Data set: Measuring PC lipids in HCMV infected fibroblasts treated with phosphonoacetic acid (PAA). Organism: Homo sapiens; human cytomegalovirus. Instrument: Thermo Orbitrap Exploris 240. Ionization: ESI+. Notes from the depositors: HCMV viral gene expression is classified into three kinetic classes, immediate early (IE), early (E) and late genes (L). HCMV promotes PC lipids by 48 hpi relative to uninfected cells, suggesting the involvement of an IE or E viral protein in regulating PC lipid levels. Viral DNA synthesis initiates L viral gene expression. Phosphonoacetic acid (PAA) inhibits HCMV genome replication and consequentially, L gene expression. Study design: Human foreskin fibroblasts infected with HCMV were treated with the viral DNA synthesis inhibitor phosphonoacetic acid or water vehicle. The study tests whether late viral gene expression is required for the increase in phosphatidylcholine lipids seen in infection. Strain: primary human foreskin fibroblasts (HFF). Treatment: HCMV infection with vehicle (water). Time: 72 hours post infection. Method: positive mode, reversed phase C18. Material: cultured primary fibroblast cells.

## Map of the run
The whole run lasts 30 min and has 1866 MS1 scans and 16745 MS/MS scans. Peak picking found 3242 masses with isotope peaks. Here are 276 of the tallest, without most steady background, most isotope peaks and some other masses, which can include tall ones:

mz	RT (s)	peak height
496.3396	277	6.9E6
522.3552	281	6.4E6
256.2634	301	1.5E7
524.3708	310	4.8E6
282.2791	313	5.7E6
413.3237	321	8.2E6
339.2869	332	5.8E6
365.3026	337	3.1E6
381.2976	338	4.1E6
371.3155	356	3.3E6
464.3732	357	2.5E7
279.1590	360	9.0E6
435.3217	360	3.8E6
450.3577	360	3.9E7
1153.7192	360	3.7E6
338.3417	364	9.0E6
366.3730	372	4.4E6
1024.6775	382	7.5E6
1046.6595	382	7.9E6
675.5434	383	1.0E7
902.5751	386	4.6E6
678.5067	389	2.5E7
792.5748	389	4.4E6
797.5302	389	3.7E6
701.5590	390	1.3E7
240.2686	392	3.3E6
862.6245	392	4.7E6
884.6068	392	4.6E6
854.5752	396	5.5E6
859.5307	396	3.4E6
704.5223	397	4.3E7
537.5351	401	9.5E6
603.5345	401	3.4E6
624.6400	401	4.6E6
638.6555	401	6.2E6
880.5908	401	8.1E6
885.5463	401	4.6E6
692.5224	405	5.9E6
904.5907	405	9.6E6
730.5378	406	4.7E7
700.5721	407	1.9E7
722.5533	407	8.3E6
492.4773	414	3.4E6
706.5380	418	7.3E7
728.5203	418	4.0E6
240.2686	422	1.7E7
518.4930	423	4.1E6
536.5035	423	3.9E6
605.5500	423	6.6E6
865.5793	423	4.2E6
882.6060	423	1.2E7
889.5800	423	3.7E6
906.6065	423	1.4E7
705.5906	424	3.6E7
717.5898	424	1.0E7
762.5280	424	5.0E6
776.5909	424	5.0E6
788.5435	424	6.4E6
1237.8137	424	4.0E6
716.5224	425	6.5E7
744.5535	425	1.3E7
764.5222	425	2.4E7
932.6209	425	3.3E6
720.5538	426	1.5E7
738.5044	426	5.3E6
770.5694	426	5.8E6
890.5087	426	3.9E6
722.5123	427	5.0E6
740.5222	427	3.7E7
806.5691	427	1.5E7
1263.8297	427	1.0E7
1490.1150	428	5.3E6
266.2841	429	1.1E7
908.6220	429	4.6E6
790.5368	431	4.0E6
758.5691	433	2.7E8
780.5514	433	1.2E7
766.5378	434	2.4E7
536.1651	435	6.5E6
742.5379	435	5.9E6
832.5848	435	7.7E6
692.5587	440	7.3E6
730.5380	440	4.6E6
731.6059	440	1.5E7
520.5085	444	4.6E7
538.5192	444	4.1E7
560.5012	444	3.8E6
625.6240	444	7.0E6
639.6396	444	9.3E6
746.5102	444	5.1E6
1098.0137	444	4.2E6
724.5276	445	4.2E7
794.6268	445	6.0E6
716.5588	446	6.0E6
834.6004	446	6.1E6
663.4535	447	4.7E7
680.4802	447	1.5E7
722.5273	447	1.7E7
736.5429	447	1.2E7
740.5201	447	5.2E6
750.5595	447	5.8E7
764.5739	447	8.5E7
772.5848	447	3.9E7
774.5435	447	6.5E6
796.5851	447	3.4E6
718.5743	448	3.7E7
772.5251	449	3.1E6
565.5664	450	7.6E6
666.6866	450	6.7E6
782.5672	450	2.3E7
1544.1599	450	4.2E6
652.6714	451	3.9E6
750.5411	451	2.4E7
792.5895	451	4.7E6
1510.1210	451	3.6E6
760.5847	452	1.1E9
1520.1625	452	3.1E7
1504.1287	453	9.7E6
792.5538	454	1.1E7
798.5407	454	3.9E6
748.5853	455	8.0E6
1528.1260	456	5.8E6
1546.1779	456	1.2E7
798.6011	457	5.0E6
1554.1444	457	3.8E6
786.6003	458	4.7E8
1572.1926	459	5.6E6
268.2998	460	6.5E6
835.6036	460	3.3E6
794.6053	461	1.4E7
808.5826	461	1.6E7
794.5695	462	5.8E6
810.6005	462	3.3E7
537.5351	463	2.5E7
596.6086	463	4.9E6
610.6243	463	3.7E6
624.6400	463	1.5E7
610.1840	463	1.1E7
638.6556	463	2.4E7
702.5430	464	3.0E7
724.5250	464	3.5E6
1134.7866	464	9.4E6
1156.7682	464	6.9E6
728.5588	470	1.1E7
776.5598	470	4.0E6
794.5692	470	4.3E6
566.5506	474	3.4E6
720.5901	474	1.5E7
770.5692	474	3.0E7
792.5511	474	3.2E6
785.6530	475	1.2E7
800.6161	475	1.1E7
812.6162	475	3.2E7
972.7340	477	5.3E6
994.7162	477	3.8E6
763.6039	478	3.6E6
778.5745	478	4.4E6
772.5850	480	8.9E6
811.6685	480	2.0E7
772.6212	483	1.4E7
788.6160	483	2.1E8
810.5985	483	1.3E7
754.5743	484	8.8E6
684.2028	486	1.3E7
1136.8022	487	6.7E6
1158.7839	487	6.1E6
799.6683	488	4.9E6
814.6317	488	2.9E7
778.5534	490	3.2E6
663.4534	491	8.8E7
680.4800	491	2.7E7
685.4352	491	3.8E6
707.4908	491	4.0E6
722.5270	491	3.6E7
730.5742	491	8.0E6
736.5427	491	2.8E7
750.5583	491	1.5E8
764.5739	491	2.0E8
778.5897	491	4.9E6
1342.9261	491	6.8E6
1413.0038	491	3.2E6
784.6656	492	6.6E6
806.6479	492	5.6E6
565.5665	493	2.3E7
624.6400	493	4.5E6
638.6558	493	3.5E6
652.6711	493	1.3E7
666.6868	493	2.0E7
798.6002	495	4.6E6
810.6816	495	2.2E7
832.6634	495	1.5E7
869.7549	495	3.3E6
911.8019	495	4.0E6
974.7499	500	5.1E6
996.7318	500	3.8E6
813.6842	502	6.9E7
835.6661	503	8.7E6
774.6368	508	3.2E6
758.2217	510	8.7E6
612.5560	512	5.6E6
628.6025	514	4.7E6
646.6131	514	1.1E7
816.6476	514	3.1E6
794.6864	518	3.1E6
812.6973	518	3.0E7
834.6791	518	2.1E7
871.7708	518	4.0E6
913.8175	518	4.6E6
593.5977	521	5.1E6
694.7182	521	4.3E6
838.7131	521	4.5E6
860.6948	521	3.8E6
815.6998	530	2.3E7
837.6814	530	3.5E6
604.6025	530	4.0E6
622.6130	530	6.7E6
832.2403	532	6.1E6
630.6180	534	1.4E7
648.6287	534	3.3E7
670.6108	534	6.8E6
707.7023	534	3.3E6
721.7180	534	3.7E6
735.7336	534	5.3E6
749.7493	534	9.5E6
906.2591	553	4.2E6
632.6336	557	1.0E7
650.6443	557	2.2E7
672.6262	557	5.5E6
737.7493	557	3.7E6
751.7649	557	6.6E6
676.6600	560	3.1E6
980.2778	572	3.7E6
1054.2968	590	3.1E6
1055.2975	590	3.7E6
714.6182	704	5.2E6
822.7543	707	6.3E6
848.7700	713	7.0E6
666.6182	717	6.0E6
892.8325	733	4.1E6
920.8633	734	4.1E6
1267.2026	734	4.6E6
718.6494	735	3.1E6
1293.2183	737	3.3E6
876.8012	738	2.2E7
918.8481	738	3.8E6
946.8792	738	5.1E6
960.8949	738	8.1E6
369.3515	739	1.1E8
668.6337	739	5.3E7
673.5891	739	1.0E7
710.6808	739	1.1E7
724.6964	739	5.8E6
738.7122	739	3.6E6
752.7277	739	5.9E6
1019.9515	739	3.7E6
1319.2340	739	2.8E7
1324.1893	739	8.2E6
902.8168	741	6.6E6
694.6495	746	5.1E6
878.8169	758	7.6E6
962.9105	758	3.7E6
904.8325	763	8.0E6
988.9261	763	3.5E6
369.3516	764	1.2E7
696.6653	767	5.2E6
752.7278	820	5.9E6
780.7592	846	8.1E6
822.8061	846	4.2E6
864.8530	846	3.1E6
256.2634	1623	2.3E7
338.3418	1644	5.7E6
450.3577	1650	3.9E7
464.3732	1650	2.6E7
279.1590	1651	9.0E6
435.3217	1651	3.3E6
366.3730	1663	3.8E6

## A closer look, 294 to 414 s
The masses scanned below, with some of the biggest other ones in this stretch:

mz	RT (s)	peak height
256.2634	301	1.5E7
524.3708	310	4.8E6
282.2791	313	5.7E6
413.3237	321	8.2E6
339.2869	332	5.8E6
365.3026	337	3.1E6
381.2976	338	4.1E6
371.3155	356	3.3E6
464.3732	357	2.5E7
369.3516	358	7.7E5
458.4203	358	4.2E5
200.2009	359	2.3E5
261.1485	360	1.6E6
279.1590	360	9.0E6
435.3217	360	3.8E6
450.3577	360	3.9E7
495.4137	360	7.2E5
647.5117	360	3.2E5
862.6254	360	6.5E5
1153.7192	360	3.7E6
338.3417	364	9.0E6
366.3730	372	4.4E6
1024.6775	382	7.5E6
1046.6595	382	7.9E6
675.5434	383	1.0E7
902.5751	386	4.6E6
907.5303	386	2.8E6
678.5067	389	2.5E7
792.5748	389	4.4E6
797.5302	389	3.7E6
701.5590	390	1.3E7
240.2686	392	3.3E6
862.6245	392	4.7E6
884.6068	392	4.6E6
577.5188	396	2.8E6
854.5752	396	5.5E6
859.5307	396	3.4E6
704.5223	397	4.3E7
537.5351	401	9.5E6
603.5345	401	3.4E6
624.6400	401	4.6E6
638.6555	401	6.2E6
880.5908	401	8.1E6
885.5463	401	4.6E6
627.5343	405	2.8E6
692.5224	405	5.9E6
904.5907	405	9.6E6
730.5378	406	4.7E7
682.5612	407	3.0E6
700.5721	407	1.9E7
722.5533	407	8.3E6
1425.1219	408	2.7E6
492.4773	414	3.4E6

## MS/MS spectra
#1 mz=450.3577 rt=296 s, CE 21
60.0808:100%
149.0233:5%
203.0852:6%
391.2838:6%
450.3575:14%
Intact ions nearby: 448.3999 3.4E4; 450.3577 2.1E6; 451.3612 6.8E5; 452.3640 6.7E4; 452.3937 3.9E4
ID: Ion formula C27H48NO4+; adduct and structure open.
Annotated peaks: 450.3575 = C27H48NO4+ (precursor); 391.2838 = C24H39O4+ (C3H9N lost); 149.0233 = C8H5O3+; 60.0808 = C3H10N+

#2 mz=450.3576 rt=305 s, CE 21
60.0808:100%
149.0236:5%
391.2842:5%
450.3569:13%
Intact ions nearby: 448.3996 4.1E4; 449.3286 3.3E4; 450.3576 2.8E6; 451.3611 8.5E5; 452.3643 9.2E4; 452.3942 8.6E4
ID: Ion formula C27H48NO4+; adduct and structure open.
Annotated peaks: 450.3569 = C27H48NO4+ (precursor); 391.2842 = C24H39O4+ (C3H9N lost); 149.0236 = C8H5O3+; 60.0808 = C3H10N+

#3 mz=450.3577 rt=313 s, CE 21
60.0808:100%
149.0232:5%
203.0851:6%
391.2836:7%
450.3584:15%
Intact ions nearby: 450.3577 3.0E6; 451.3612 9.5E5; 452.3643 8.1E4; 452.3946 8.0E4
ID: Ion formula C27H48NO4+; adduct and structure open.
Annotated peaks: 450.3584 = C27H48NO4+ (precursor); 391.2836 = C24H39O4+ (C3H9N lost); 149.0232 = C8H5O3+; 60.0808 = C3H10N+

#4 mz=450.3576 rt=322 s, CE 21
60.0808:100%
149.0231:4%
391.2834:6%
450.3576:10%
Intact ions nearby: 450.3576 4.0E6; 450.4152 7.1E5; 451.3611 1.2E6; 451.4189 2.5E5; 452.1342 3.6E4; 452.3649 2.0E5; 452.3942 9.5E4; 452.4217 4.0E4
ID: Ion formula C27H48NO4+; adduct and structure open.
Annotated peaks: 450.3576 = C27H48NO4+ (precursor); 391.2834 = C24H39O4+ (C3H9N lost); 149.0231 = C8H5O3+; 60.0808 = C3H10N+

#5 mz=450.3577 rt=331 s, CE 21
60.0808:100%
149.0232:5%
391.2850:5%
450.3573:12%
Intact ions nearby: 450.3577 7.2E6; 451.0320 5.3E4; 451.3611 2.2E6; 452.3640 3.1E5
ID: Ion formula C27H48NO4+; adduct and structure open.
Annotated peaks: 450.3573 = C27H48NO4+ (precursor); 391.2850 = C24H39O4+ (C3H9N lost); 149.0232 = C8H5O3+; 60.0808 = C3H10N+

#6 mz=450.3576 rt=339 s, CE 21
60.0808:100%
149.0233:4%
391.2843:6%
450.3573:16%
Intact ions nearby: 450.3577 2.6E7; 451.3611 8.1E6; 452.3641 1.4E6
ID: Ion formula C27H48NO4+; adduct and structure open.
Annotated peaks: 450.3573 = C27H48NO4+ (precursor); 391.2843 = C24H39O4+ (C3H9N lost); 60.0808 = C3H10N+

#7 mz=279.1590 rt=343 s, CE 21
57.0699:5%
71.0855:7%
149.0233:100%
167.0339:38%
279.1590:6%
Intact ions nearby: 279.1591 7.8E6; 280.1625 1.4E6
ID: [M+H]+ of C16H22O4; best candidate, uncertain: MEHP, CCCCC(CC)COC(=O)c1ccccc1C(=O)O. Class: Benzene and substituted derivatives.
Ranked candidates for C16H22O4 [M+H]+: MEHP, CCCCC(CC)COC(=O)c1ccccc1C(=O)O: 67%; Octyl hydrogen phthalate, CCCCCCCCOC(=O)c1ccccc1C(=O)O: 4%; something else: 29%
Annotated peaks: 279.1590 = C16H23O4+ (precursor); 167.0339 = C8H7O4+ (C8H16 lost); 149.0233 = C8H5O3+ (C8H18O lost); 71.0855 = C5H11+; 57.0699 = C4H9+

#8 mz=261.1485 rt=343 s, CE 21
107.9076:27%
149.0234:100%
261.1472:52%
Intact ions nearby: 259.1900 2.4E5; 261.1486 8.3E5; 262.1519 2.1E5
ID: Tentative composition C16H21O3+. This scan alone may not settle the call.
Ranked candidates for C16H22O4 [M+H-H2O]+: Dibutyl phthalate, CCCCOC(=O)c1ccccc1C(=O)OCCCC: 22%; something else: 78%
Annotated peaks: 261.1472 = C16H21O3+ (precursor); 149.0234 = C8H5O3+ (C8H16 lost)

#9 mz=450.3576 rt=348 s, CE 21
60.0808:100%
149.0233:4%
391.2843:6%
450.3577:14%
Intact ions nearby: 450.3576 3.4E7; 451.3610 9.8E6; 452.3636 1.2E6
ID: Ion formula C27H48NO4+; adduct and structure open.
Annotated peaks: 450.3577 = C27H48NO4+ (precursor); 391.2843 = C24H39O4+ (C3H9N lost); 149.0233 = C8H5O3+; 60.0808 = C3H10N+

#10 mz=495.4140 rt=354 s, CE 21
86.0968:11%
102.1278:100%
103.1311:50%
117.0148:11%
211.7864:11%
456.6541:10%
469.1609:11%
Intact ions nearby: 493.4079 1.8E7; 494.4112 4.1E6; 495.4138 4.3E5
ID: Tentative composition C29H55N2O4+. This ion alone may not settle the call.
Annotated peaks: 102.1278 = C6H16N+; 86.0968 = C5H12N+

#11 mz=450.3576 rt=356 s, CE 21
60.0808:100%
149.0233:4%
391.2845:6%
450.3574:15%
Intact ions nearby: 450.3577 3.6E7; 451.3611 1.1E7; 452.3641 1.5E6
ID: Ion formula C27H48NO4+; adduct and structure open.
Annotated peaks: 450.3574 = C27H48NO4+ (precursor); 391.2845 = C24H39O4+ (C3H9N lost); 149.0233 = C8H5O3+; 60.0808 = C3H10N+

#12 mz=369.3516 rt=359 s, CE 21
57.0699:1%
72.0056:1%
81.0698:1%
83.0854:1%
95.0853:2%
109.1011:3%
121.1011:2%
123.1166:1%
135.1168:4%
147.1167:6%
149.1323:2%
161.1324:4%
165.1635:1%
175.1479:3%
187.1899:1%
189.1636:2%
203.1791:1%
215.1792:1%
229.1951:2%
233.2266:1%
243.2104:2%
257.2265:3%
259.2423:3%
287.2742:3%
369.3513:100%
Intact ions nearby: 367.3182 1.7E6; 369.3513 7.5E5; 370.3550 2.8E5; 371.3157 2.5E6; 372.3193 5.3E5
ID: Ion formula C27H45+; adduct and structure open. Class: Steroids and steroid derivatives.
Annotated peaks: 369.3513 = C27H45+ (precursor); 287.2742 = C21H35+ (C6H10 lost); 259.2423 = C19H31+ (C8H14 lost); 257.2265 = C19H29+ (C8H16 lost); 243.2104 = C18H27+ (C9H18 lost); 233.2266 = C17H29+ (C10H16 lost); 229.1951 = C17H25+ (C10H20 lost); 215.1792 = C16H23+ (C11H22 lost); 203.1791 = C15H23+ (C12H22 lost); 189.1636 = C14H21+ (C13H24 lost); 175.1479 = C13H19+ (C14H26 lost); 165.1635 = C12H21+; 161.1324 = C12H17+; 149.1323 = C11H17+; 147.1167 = C11H15+; 135.1168 = C10H15+; 123.1166 = C9H15+; 121.1011 = C9H13+; 109.1011 = C8H13+; 95.0853 = C7H11+; 83.0854 = C6H11+; 81.0698 = C6H9+; 57.0699 = C4H9+

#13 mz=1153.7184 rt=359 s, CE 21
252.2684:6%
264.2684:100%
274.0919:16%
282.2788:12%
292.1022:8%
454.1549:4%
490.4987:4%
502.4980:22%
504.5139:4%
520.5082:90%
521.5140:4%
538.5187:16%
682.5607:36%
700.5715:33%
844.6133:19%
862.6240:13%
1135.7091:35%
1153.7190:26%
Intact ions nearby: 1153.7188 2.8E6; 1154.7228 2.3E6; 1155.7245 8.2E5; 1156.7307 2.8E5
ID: Tentatively GM3 d18:1/16:0, CCCCCCCCCCCCCC=CC(O)C(COC1OC(CO)C(OC2OC(CO)C(O)C(OC3(C(=O)O)CC(O)C(NC(C)=O)C(C(O)C(O)CO)O3)C2O)C(O)C1O)NC(=O)CCCCCCCCCCCCCCC or a related isomer (C57H104N2O21, [M+H]+). Class: Sphingolipids.
Annotated peaks: 1153.7190 = C57H105N2O21+ (precursor); 1135.7091 = C57H103N2O20+ (H2O lost); 862.6240 = C46H88NO13+; 844.6133 = C46H86NO12+; 700.5715 = C40H78NO8+; 682.5607 = C40H76NO7+; 504.5139 = C34H66NO+; 502.4980 = C34H64NO+; 490.4987 = C33H64NO+; 292.1022 = C11H18NO8+; 282.2788 = C18H36NO+; 274.0919 = C11H16NO7+; 264.2684 = C18H34N+; 252.2684 = C17H34N+

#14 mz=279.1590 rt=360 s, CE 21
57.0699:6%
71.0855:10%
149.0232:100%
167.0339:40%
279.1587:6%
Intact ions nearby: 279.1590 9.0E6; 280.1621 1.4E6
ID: [M+H]+ of C16H22O4; best candidate, uncertain: MEHP, CCCCC(CC)COC(=O)c1ccccc1C(=O)O. Class: Benzene and substituted derivatives.
Ranked candidates for C16H22O4 [M+H]+: MEHP, CCCCC(CC)COC(=O)c1ccccc1C(=O)O: 67%; Octyl hydrogen phthalate, CCCCCCCCOC(=O)c1ccccc1C(=O)O: 4%; something else: 29%
Annotated peaks: 279.1587 = C16H23O4+ (precursor); 167.0339 = C8H7O4+ (C8H16 lost); 149.0232 = C8H5O3+ (C8H18O lost); 71.0855 = C5H11+; 57.0699 = C4H9+

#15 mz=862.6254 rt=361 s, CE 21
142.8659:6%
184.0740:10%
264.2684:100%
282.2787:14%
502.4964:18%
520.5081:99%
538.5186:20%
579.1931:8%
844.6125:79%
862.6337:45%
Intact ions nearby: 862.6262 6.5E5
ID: Comes out with scan 13, whose fragments include this mass, so it may be a piece broken off in the ion source. Going by this scan only: Likely formula C46H87NO13 ([M+H]+, ion C46H88NO13+). Class: Sphingolipids.
Annotated peaks: 862.6337 = C46H88NO13+ (precursor); 844.6125 = C46H86NO12+ (H2O lost); 538.5186 = C34H68NO3+; 520.5081 = C34H66NO2+; 282.2787 = C18H36NO+; 264.2684 = C18H34N+

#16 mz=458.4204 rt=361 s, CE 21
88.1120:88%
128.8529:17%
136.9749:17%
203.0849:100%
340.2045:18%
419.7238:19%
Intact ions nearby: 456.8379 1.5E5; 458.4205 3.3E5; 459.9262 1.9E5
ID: Tentative composition C27H56NO4+.

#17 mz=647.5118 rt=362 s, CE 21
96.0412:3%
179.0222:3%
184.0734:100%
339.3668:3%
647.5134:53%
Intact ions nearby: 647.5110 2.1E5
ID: [M+H]+ of SM 30:1;O2, C35H71N2O6P (rule-based lipid annotation).
Annotated peaks: 647.5134 = C35H72N2O6P+ (precursor); 184.0734 = C5H15NO4P+

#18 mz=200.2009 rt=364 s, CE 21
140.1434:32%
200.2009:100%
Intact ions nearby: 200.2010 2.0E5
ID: Ion formula C12H26NO+; adduct and structure open.
Annotated peaks: 200.2009 = C12H26NO+ (precursor); 140.1434 = C9H18N+ (C3H8O lost)

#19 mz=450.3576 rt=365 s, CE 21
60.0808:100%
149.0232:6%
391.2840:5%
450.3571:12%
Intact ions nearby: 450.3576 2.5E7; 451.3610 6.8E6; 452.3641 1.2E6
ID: Ion formula C27H48NO4+; adduct and structure open.
Annotated peaks: 450.3571 = C27H48NO4+ (precursor); 391.2840 = C24H39O4+ (C3H9N lost); 149.0232 = C8H5O3+; 60.0808 = C3H10N+

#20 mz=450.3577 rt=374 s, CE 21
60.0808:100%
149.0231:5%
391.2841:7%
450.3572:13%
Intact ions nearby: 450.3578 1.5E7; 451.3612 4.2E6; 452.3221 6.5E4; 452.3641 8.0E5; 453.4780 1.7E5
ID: Ion formula C27H48NO4+; adduct and structure open.
Annotated peaks: 450.3572 = C27H48NO4+ (precursor); 391.2841 = C24H39O4+ (C3H9N lost); 149.0231 = C8H5O3+; 60.0808 = C3H10N+

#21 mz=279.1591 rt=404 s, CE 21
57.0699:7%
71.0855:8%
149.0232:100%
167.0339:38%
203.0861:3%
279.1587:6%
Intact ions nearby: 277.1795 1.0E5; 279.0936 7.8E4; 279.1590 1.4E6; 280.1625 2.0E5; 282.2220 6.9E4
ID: [M+H]+ of C16H22O4; best candidate, uncertain: MEHP, CCCCC(CC)COC(=O)c1ccccc1C(=O)O. Class: Benzene and substituted derivatives.
Ranked candidates for C16H22O4 [M+H]+: MEHP, CCCCC(CC)COC(=O)c1ccccc1C(=O)O: 67%; Octyl hydrogen phthalate, CCCCCCCCOC(=O)c1ccccc1C(=O)O: 4%; something else: 29%
Annotated peaks: 279.1587 = C16H23O4+ (precursor); 167.0339 = C8H7O4+ (C8H16 lost); 149.0232 = C8H5O3+ (C8H18O lost); 71.0855 = C5H11+; 57.0699 = C4H9+

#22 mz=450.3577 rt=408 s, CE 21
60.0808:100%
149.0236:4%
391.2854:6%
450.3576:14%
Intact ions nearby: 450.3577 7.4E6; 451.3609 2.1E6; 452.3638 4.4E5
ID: Ion formula C27H48NO4+; adduct and structure open.
Annotated peaks: 450.3576 = C27H48NO4+ (precursor); 60.0808 = C3H10N+

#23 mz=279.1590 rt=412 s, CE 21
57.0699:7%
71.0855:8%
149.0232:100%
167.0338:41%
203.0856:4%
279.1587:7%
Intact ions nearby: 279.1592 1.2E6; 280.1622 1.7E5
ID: [M+H]+ of C16H22O4; best candidate, uncertain: MEHP, CCCCC(CC)COC(=O)c1ccccc1C(=O)O. Class: Benzene and substituted derivatives.
Ranked candidates for C16H22O4 [M+H]+: MEHP, CCCCC(CC)COC(=O)c1ccccc1C(=O)O: 67%; Octyl hydrogen phthalate, CCCCCCCCOC(=O)c1ccccc1C(=O)O: 4%; something else: 29%
Annotated peaks: 279.1587 = C16H23O4+ (precursor); 167.0338 = C8H7O4+ (C8H16 lost); 149.0232 = C8H5O3+ (C8H18O lost); 71.0855 = C5H11+; 57.0699 = C4H9+

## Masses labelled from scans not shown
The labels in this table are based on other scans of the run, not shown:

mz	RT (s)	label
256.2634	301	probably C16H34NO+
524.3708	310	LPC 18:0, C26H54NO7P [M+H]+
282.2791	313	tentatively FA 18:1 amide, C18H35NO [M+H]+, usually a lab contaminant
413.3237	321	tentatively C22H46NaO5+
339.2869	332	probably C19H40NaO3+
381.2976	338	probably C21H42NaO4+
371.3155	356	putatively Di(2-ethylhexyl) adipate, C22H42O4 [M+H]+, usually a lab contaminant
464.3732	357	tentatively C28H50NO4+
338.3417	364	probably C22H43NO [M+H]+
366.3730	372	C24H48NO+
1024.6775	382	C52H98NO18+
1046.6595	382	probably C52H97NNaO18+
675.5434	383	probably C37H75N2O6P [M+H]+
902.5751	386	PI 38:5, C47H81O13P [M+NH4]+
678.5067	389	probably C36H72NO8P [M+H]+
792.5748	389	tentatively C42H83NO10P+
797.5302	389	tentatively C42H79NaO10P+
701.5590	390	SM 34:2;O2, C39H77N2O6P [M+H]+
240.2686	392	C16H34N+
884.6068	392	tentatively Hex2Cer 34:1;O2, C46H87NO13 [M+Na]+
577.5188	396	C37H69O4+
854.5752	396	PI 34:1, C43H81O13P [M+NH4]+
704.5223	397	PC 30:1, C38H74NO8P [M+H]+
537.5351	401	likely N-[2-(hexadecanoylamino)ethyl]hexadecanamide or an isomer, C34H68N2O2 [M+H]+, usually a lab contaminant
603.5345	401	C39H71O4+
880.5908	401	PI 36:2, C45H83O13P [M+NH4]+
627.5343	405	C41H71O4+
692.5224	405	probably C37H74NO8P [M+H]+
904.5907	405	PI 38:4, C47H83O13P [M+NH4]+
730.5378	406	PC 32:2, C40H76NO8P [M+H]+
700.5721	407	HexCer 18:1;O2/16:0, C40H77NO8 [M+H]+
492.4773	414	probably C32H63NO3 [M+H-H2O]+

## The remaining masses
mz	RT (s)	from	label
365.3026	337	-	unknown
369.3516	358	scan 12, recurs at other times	C27H45+ (perhaps background, or a peak's tail)
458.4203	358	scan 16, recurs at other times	tentatively C27H56NO4+ (perhaps background, or a peak's tail)
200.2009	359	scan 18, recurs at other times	C12H26NO+ (perhaps background, or a peak's tail)
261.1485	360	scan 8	tentatively C16H21O3+
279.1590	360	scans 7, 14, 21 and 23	tentatively MEHP, C16H22O4 [M+H]+, usually a lab contaminant
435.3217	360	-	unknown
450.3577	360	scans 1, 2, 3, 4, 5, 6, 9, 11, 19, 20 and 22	C27H48NO4+
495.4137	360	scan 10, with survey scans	probably an isotope peak of 494.4111, and not the ion that its scan alone suggests
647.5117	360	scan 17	SM 30:1;O2, C35H71N2O6P [M+H]+
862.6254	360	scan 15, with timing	C46H88NO13+, probably an in-source fragment of the molecule that gives 1153.7192 (tentatively GM3 d18:1/16:0 or an isomer)
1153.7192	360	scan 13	tentatively GM3 d18:1/16:0 or an isomer, C57H104N2O21 [M+H]+
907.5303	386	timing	probably [M+Na]+ of the molecule that gives 902.5751 (PI 38:5)
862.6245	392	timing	probably [M+H]+ of the molecule that gives 884.6068 (tentatively Hex2Cer 34:1;O2)
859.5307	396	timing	probably [M+Na]+ of the molecule that gives 854.5752 (PI 34:1)
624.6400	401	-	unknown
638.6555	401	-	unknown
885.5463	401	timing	probably [M+Na]+ of the molecule that gives 880.5908 (PI 36:2)
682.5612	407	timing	probably [M+H-H2O]+ of the molecule that gives 700.5721 (HexCer 18:1;O2/16:0)
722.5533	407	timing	probably [M+Na]+ of the molecule that gives 700.5721 (HexCer 18:1;O2/16:0)
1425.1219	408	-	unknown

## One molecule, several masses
- At 360 s, 2 masses probably come from one molecule, tentatively GM3 d18:1/16:0 or an isomer (C57H104N2O21): 1153.7192 [M+H]+ and 862.6254 fragment.
- At 386 s, 2 masses probably come from one molecule, PI 38:5 (C47H81O13P): 902.5751 [M+NH4]+ and 907.5303 [M+Na]+.
- At 392 s, 2 masses probably come from one molecule, tentatively Hex2Cer 34:1;O2 (C46H87NO13): 884.6068 [M+Na]+ and 862.6245 [M+H]+.
- At 396 s, 2 masses probably come from one molecule, PI 34:1 (C43H81O13P): 854.5752 [M+NH4]+ and 859.5307 [M+Na]+.
- At 401 s, 2 masses probably come from one molecule, PI 36:2 (C45H83O13P): 880.5908 [M+NH4]+ and 885.5463 [M+Na]+.
- At 407 s, 3 masses probably come from one molecule, HexCer 18:1;O2/16:0 (C40H77NO8): 700.5721 [M+H]+, 722.5533 [M+Na]+ and 682.5612 [M+H-H2O]+.